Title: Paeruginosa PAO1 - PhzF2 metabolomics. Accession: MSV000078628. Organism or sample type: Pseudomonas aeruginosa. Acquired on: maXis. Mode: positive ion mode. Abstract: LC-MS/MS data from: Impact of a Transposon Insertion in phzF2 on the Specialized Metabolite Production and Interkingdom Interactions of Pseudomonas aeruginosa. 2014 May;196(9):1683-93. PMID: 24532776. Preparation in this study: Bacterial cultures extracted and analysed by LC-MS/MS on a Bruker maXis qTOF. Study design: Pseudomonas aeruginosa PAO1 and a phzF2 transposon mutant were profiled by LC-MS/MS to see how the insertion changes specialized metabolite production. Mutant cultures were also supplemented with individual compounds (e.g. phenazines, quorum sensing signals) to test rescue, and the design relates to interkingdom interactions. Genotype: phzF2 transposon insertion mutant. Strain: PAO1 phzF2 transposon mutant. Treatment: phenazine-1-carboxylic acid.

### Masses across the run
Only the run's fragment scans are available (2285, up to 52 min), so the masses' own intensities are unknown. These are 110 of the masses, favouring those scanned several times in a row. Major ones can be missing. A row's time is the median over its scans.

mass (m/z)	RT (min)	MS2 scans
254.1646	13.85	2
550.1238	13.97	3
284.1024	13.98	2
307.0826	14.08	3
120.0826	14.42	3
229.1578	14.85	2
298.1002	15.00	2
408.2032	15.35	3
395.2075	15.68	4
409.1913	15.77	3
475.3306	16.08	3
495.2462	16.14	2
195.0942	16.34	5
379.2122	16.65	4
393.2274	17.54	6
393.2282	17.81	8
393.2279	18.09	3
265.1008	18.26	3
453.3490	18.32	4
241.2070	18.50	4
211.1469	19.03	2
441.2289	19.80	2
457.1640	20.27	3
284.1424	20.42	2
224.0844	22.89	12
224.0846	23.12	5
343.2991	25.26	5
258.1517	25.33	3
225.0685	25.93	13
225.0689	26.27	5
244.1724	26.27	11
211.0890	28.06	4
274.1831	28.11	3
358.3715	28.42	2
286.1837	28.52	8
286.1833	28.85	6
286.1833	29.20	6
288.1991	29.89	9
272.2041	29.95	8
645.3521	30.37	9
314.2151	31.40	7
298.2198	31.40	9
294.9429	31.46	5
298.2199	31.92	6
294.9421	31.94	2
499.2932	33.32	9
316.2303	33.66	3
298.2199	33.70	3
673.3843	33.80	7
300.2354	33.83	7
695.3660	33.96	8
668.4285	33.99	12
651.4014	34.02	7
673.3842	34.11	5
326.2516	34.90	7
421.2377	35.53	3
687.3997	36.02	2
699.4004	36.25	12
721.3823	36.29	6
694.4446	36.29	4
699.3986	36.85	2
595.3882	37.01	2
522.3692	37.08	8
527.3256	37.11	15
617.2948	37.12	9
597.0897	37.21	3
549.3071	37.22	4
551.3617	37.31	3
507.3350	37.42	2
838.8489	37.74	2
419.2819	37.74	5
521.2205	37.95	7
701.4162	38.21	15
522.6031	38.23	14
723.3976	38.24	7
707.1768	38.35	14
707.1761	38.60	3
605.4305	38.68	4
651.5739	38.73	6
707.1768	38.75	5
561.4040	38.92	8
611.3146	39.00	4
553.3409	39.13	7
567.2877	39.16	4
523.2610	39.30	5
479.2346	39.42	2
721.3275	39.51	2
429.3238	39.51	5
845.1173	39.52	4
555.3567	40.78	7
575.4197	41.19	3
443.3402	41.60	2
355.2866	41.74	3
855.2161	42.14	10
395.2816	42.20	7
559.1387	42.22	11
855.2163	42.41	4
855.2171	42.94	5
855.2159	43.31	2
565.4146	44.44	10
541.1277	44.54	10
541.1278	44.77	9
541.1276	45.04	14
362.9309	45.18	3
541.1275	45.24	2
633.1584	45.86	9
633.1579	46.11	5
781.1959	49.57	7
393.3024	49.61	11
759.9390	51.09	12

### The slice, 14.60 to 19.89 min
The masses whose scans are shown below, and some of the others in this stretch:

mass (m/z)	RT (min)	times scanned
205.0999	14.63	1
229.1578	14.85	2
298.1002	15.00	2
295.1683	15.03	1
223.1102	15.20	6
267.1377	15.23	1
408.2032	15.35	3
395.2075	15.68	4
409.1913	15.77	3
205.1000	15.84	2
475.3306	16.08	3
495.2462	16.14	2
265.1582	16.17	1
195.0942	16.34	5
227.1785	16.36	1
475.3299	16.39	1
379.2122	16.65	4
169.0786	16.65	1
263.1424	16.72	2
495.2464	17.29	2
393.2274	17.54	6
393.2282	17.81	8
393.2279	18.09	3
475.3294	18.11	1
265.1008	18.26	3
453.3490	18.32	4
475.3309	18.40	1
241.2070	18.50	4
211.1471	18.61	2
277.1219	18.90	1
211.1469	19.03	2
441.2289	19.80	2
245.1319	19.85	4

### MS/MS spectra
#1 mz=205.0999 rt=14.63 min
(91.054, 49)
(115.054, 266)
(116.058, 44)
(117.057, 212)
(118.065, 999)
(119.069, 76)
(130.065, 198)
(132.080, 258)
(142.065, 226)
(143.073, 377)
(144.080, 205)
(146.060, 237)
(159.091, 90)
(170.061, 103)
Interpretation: C11H13N2O2+; most likely C11H12N2O2 as [M+H]+. No structure assigned. (p = 0.86).
Candidates for C11H12N2O2 [M+H]+, with the chance of each: Tryptophan, NC(Cc1c[nH]c2ccccc12)C(=O)O 16%; something else 84%
Peaks: 170.061 C11H8NO+; 159.091 C10H11N2+; 146.060 C9H8NO+; 144.080 C10H10N+; 142.065 C10H8N+; 132.080 C9H10N+; 130.065 C9H8N+; 118.065 C8H8N+; 115.054 C9H7+; 91.054 C7H7+

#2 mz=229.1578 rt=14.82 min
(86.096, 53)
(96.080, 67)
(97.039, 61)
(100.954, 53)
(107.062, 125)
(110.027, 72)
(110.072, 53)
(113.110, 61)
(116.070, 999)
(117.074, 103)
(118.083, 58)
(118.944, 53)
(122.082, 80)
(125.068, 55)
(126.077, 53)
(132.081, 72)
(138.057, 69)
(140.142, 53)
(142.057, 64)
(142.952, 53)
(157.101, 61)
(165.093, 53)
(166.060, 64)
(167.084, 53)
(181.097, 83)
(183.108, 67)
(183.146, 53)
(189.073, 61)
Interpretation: C11H21N2O3+; most likely C11H20N2O3 as [M+H]+. No structure assigned. This scan alone may not settle the call. (p = 0.74).
Peaks: 181.097 C9H13N2O2+; 165.093 C10H13O2+; 132.081 C9H10N+; 122.082 C4H12NO3+; 116.070 C5H10NO2+; 107.062 C6H7N2+; 97.039 C4H5N2O+; 96.080 C6H10N+; 86.096 C5H12N+

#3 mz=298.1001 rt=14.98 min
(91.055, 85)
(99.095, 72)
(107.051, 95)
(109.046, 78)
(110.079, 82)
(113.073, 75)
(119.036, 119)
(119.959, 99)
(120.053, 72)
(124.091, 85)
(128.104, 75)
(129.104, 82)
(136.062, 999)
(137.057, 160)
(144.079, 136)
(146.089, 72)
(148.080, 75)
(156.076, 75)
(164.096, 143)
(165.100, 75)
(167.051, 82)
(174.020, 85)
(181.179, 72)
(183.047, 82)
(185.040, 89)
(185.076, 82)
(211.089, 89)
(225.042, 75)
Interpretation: Tentatively 5'-methylthioadenosine, CSCC1OC(n2cnc3c(N)ncnc32)C(O)C1O or a related isomer (C11H15N5O3S, [M+H]+). (p = 0.58).
Candidates for C11H15N5O3S [M+H]+, with the chance of each: 5'-methylthioadenosine, CSCC1OC(n2cnc3c(N)ncnc32)C(O)C1O 38%; something else 62%
Peaks: 225.042 C8H9N4O2S+; 211.089 C10H15N2OS+; 185.076 C8H13N2OS+; 156.076 C6H10N3O2+; 136.062 C5H6N5+; 129.104 C6H13N2O+; 119.036 C5H3N4+; 91.055 C7H7+

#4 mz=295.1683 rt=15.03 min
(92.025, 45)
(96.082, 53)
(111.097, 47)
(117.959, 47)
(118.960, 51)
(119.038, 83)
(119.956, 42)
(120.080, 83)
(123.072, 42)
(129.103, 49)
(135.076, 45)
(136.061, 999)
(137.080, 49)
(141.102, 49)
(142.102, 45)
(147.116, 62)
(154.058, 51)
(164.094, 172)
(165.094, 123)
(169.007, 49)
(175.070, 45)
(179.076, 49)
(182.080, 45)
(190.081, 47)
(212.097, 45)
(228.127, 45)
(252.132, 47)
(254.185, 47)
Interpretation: Low-mass fragments fit 96.082 C6H10N+. Formula candidates: C15H23N2O4+ 0.08.

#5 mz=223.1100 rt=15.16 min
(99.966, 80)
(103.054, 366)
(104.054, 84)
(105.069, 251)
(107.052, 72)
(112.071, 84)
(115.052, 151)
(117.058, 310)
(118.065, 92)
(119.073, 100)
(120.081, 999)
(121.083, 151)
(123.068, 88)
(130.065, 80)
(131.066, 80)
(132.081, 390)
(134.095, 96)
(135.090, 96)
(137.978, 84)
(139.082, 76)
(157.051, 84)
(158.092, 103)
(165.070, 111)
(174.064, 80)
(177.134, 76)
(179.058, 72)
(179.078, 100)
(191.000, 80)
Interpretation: C11H15N2O3+; most likely C11H14N2O3 as [M+H]+. No structure assigned. (p = 0.90).
Candidates for C11H14N2O3 [M+H]+, with the chance of each: Glycyl-phenylalanine, NCC(=O)NC(Cc1ccccc1)C(=O)O 11%; something else 89%
Peaks: 134.095 C9H12N+; 132.081 C9H10N+; 130.065 C9H8N+; 120.081 C8H10N+; 118.065 C8H8N+; 115.052 C4H7N2O2+; 105.069 C8H9+; 103.054 C8H7+

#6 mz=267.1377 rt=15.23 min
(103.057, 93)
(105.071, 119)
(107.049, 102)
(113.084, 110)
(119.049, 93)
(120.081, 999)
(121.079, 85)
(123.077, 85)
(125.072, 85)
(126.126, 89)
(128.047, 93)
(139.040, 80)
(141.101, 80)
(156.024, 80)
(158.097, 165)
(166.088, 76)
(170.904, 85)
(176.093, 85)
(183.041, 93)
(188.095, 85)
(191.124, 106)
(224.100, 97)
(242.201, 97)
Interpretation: Ion formula probably C13H19N2O4+. This scan alone may not settle the call. (p = 0.56).
Peaks: 183.041 C7H7N2O4+; 176.093 C7H14NO4+; 166.088 C9H12NO2+; 158.097 C11H12N+; 141.101 C7H13N2O+; 139.040 C7H7O3+; 126.126 C8H16N+; 125.072 C6H9N2O+; 123.077 C3H11N2O3+; 120.081 C8H10N+; 119.049 C8H7O+; 107.049 C7H7O+; 105.071 C8H9+

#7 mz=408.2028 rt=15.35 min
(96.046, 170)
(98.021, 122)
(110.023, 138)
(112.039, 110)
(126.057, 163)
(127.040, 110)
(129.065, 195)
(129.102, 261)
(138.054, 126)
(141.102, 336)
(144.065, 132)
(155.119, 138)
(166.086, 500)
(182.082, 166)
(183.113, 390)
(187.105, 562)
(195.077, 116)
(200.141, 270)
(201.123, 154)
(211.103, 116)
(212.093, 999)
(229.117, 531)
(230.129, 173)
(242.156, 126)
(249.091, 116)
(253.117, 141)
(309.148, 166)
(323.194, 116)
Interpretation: Ion formula probably C16H30N3O9+. This scan alone may not settle the call. (p = 0.87).
Peaks: 230.129 C13H16N3O+; 229.117 C10H17N2O4+; 212.093 C10H14NO4+; 201.123 C9H17N2O3+; 195.077 C9H11N2O3+; 183.113 C9H15N2O2+; 182.082 C9H12NO3+; 166.086 C9H12NO2+; 155.119 C8H15N2O+; 144.065 C6H10NO3+; 141.102 C7H13N2O+; 138.054 C7H8NO2+; 129.102 C6H13N2O+; 129.065 C5H9N2O2+; 127.040 C6H7O3+; 112.039 C5H6NO2+; 110.023 C5H4NO2+; 96.046 C5H6NO+

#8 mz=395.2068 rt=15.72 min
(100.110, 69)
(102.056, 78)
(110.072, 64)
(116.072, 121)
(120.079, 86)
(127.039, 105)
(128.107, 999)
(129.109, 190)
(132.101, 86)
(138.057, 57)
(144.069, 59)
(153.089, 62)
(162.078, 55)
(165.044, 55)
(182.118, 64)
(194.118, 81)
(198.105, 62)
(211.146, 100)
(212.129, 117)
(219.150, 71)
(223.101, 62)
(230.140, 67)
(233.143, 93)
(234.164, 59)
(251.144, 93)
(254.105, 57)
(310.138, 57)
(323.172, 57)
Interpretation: Low-mass fragments fit 116.072 C5H10NO2+, 102.056 C4H8NO2+.

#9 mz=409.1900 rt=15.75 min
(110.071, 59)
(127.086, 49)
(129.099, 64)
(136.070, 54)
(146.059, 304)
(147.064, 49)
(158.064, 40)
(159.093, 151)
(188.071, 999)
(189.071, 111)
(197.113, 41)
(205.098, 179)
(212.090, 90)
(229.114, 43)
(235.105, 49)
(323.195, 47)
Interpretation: C22H25N4O4+; most likely C22H24N4O4 as [M+H]+. No structure assigned. (p = 0.86).
Peaks: 205.098 C11H13N2O2+; 189.071 C15H9+; 188.071 C11H10NO2+; 159.093 C10H11N2+; 136.070 C3H10N3O3+; 127.086 C6H11N2O+; 110.071 C5H8N3+

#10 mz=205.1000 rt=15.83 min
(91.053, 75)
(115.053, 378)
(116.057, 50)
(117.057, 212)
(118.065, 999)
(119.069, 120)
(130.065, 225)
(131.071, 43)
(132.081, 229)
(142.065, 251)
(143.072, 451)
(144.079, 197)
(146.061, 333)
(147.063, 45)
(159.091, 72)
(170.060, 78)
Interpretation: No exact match. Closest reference: 1-Methyltryptophan, Cn1cc(CC(N)C(=O)O)c2ccccc21 ([M+H]+ 219.1128), shifted by -14.0157 (-CH2). That gives C11H12N2O2 ([M+H]+). Probably one CH2 fewer (demethylated form or lower homolog); the site is not known. Treat the relationship as a lead only.
Peaks: 170.060 C11H8NO+; 146.061 C9H8NO+; 142.065 C10H8N+; 132.081 C9H10N+; 130.065 C9H8N+; 118.065 C8H8N+; 115.053 C9H7+; 91.053 C7H7+

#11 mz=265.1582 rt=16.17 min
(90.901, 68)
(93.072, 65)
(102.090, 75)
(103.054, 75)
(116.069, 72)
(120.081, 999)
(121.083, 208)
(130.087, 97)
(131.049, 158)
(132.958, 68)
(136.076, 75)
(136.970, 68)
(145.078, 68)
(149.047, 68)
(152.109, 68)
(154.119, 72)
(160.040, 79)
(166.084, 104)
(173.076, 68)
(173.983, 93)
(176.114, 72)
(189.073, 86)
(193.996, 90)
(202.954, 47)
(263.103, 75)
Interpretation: Ion formula probably C14H21N2O3+. (p = 0.67).
Candidates for C14H20N2O3 [M+H]+, with the chance of each: 2-(butylcarbamoylamino)-3-phenylpropanoic acid, CCCCNC(=O)NC(Cc1ccccc1)C(=O)O 16%; 2-(4-aminopentanoylamino)-3-phenylpropanoic acid, CC(N)CCC(=O)NC(Cc1ccccc1)C(=O)O 3%; something else 81%
Peaks: 136.076 C8H10NO+; 131.049 C9H7O+; 130.087 C6H12NO2+; 120.081 C8H10N+; 116.069 C5H10NO2+; 103.054 C8H7+; 102.090 C5H12NO+

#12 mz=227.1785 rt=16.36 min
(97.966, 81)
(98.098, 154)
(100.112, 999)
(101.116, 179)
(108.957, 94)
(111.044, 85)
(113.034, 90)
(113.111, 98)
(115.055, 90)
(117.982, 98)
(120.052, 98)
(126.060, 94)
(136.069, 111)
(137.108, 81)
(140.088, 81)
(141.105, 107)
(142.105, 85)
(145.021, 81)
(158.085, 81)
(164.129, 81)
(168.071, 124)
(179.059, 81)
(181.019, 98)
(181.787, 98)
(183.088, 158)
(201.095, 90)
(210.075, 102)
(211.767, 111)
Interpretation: Composition C12H23N2O2+; not identified further. This scan alone may not settle the call. Much of the strong signal is not assigned to this ion.

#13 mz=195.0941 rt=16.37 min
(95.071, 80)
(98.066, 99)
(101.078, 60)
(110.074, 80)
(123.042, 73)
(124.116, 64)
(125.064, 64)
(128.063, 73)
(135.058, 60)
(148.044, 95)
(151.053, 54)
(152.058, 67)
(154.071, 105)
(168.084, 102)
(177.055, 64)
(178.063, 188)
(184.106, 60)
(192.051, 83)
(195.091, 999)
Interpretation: Composition C13H11N2+; not identified further. This scan alone may not settle the call.

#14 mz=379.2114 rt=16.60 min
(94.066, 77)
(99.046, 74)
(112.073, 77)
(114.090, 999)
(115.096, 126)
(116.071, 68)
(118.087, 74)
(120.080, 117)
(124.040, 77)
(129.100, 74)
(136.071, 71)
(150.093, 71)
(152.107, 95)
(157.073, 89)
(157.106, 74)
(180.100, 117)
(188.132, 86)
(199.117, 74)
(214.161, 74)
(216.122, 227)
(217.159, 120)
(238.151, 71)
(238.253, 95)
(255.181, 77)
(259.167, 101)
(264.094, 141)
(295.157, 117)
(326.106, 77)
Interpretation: Ion formula probably C16H31N2O8+. This scan alone may not settle the call. (p = 0.61).
Peaks: 259.167 C12H23N2O4+; 217.159 C15H21O+; 216.122 C10H18NO4+; 214.161 C15H20N+; 152.107 C9H14NO+; 124.040 C6H6NO2+; 120.080 C8H10N+; 118.087 C5H12NO2+; 116.071 C5H10NO2+; 114.090 C6H12NO+; 94.066 C6H8N+

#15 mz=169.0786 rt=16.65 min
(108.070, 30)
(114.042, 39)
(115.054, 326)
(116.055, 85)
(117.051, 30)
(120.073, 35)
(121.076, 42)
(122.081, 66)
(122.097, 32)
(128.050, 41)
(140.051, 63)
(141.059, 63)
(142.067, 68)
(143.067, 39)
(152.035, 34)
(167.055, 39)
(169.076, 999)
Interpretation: C11H9N2+; most likely C11H8N2 as [M+H]+. No structure assigned. This scan alone may not settle the call. (p = 0.86).
Peaks: 169.076 C11H9N2+ (precursor); 142.067 C10H8N+; 140.051 C10H6N+; 128.050 C9H6N+; 115.054 C9H7+

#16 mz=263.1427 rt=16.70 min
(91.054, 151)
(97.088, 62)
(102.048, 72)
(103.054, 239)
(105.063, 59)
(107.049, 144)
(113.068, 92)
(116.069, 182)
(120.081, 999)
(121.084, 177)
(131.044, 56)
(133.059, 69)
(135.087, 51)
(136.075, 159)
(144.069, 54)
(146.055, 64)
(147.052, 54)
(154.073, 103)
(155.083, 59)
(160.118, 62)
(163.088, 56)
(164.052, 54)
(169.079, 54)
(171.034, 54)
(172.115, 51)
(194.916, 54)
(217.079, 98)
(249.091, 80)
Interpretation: Ion formula probably C14H19N2O3+. (p = 0.54). Likely class: Carboxylic acids and derivatives.
Peaks: 163.088 C9H11N2O+; 155.083 C7H11N2O2+; 136.075 C8H10NO+; 131.044 C4H7N2O3+; 120.081 C8H10N+; 116.069 C5H10NO2+; 107.049 C7H7O+; 103.054 C8H7+; 91.054 C7H7+

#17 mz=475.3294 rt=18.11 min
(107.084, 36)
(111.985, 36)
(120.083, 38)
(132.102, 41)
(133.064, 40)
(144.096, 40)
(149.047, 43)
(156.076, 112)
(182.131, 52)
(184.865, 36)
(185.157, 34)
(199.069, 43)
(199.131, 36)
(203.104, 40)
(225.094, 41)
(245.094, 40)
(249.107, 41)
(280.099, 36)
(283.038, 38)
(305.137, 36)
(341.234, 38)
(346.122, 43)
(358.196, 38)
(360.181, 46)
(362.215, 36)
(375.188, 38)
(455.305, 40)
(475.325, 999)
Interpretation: C24H44N4NaO4+; most likely C24H44N4O4 as [M+Na]+. No structure assigned. This ion alone may not settle the call. (p = 0.74).
Peaks: 475.325 C24H44N4NaO4+ (precursor); 358.196 C19H29NNaO4+; 341.234 C18H30N4NaO+; 199.069 C6H12N2NaO4+; 132.102 C6H14NO2+

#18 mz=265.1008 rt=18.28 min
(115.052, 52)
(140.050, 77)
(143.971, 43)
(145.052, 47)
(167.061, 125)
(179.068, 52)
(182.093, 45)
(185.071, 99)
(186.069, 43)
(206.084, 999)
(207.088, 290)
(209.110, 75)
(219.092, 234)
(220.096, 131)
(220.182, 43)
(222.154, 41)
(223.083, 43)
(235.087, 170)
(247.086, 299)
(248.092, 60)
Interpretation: [M+H]+ of C16H12N2O2, probably Perlolyrine, OCc1ccc(-c2nccc3c2[nH]c2ccccc23)o1. (p = 0.71).
Candidates for C16H12N2O2 [M+H]+, with the chance of each: Perlolyrine, OCc1ccc(-c2nccc3c2[nH]c2ccccc23)o1 71%; something else 29%
Peaks: 247.086 C16H11N2O+; 235.087 C15H11N2O+; 219.092 C15H11N2+; 185.071 C11H9N2O+; 167.061 C11H7N2+ (*c1nccc2c1[nH]c1ccccc12); 140.050 C10H6N+

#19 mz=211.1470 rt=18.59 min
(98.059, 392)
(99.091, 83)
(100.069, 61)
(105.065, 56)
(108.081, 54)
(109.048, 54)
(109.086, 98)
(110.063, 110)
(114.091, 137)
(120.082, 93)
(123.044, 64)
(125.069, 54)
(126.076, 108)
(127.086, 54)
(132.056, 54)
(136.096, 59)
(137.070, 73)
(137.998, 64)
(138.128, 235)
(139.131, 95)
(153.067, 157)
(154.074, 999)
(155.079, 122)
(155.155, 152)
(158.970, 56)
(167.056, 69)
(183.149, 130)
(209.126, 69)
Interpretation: Tentatively Cyclo(proline-leucine), CC(C)CC1NC(=O)C2CCCN2C1=O or a related isomer (C11H18N2O2, [M+H]+). (p = 0.68). Likely class: Carboxylic acids and derivatives.
Peaks: 183.149 C10H19N2O+; 155.155 C9H19N2+; 153.067 C7H9N2O2+; 138.128 C9H16N+; 137.070 C7H9N2O+; 127.086 C6H11N2O+; 123.044 C7H7O2+; 120.082 C8H10N+; 114.091 C6H12NO+; 108.081 C7H10N+; 105.065 C3H9N2O2+; 99.091 C5H11N2+; 98.059 C5H8NO+

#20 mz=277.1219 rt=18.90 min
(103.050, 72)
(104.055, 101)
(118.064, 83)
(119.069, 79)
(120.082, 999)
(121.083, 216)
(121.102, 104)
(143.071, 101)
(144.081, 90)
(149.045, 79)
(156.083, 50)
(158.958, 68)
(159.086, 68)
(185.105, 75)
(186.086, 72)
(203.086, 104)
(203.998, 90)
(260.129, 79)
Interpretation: C14H17N2O4+; most likely C14H16N2O4 as [M+H]+. No structure assigned. This scan alone may not settle the call. (p = 0.85).
Candidates for C14H18N2O5 [M+H-H2O]+, with the chance of each: Glutamylphenylalanine, NC(CCC(=O)NC(Cc1ccccc1)C(=O)O)C(=O)O 11%; something else 89%
Peaks: 144.081 C10H10N+; 143.071 C7H11O3+; 121.102 C9H13+; 120.082 C8H10N+; 119.069 C5H11O3+; 118.064 C8H8N+; 103.050 C3H7N2O2+

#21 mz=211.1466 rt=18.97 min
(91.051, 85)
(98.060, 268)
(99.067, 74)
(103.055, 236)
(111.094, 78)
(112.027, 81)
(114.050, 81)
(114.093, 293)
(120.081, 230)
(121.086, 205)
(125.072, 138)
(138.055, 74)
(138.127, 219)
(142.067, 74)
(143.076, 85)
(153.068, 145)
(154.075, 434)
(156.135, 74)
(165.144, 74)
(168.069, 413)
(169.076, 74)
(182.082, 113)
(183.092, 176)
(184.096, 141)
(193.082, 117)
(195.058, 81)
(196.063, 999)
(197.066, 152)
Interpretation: Composition C11H19N2O2+; not identified further. This scan alone may not settle the call. Much of the strong signal is not assigned to this ion.

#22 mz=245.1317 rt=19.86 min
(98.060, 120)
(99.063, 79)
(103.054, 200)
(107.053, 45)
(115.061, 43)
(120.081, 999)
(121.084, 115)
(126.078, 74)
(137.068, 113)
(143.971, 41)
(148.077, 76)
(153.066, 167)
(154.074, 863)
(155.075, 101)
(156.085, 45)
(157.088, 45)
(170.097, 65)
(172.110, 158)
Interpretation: Likely cyclo(L-Phe-D-Pro), O=C1NC(Cc2ccccc2)C(=O)N2CCCC12 or a close isomer (C14H16N2O2, [M+H]+). (p = 0.82). Likely class: Carboxylic acids and derivatives.
Peaks: 170.097 C12H12N+; 153.066 C7H9N2O2+; 148.077 C9H10NO+; 120.081 C8H10N+; 103.054 C8H7+; 98.060 C5H8NO+

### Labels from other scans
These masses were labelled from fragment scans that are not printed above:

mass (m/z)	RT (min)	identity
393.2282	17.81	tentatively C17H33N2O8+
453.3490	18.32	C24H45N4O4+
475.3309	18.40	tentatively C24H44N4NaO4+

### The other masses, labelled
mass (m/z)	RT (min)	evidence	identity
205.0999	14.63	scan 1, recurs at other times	probably C11H12N2O2 [M+H]+ (perhaps background, or a peak's tail)
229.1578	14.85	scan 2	probably C11H20N2O3 [M+H]+
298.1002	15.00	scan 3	tentatively 5'-methylthioadenosine or an isomer, C11H15N5O3S [M+H]+
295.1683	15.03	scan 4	not assigned
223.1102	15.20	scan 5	probably C11H14N2O3 [M+H]+
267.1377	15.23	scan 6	tentatively C13H19N2O4+
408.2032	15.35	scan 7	tentatively C16H30N3O9+
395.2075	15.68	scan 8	not assigned
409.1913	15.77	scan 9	probably C22H24N4O4 [M+H]+
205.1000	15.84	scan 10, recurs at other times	probably C11H12N2O2 [M+H]+ (perhaps background, or a peak's tail)
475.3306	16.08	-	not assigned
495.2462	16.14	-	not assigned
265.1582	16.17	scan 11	tentatively C14H21N2O3+
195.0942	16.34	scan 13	probably C13H11N2+
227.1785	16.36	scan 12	probably C12H23N2O2+ (the spectrum may be mixed)
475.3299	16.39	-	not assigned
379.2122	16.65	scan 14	tentatively C16H31N2O8+
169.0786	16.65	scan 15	probably C11H8N2 [M+H]+
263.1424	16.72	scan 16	tentatively C14H19N2O3+
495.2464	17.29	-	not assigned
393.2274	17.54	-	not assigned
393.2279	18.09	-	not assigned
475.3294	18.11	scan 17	probably C24H44N4O4 [M+Na]+
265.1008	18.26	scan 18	likely Perlolyrine, C16H12N2O2 [M+H]+
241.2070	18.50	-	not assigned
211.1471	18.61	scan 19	tentatively Cyclo(proline-leucine) or an isomer, C11H18N2O2 [M+H]+
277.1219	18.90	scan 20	probably C14H16N2O4 [M+H]+
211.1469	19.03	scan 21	probably C11H19N2O2+ (the spectrum may be mixed)
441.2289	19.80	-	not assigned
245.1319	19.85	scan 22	likely cyclo(L-Phe-D-Pro) or an isomer, C14H16N2O2 [M+H]+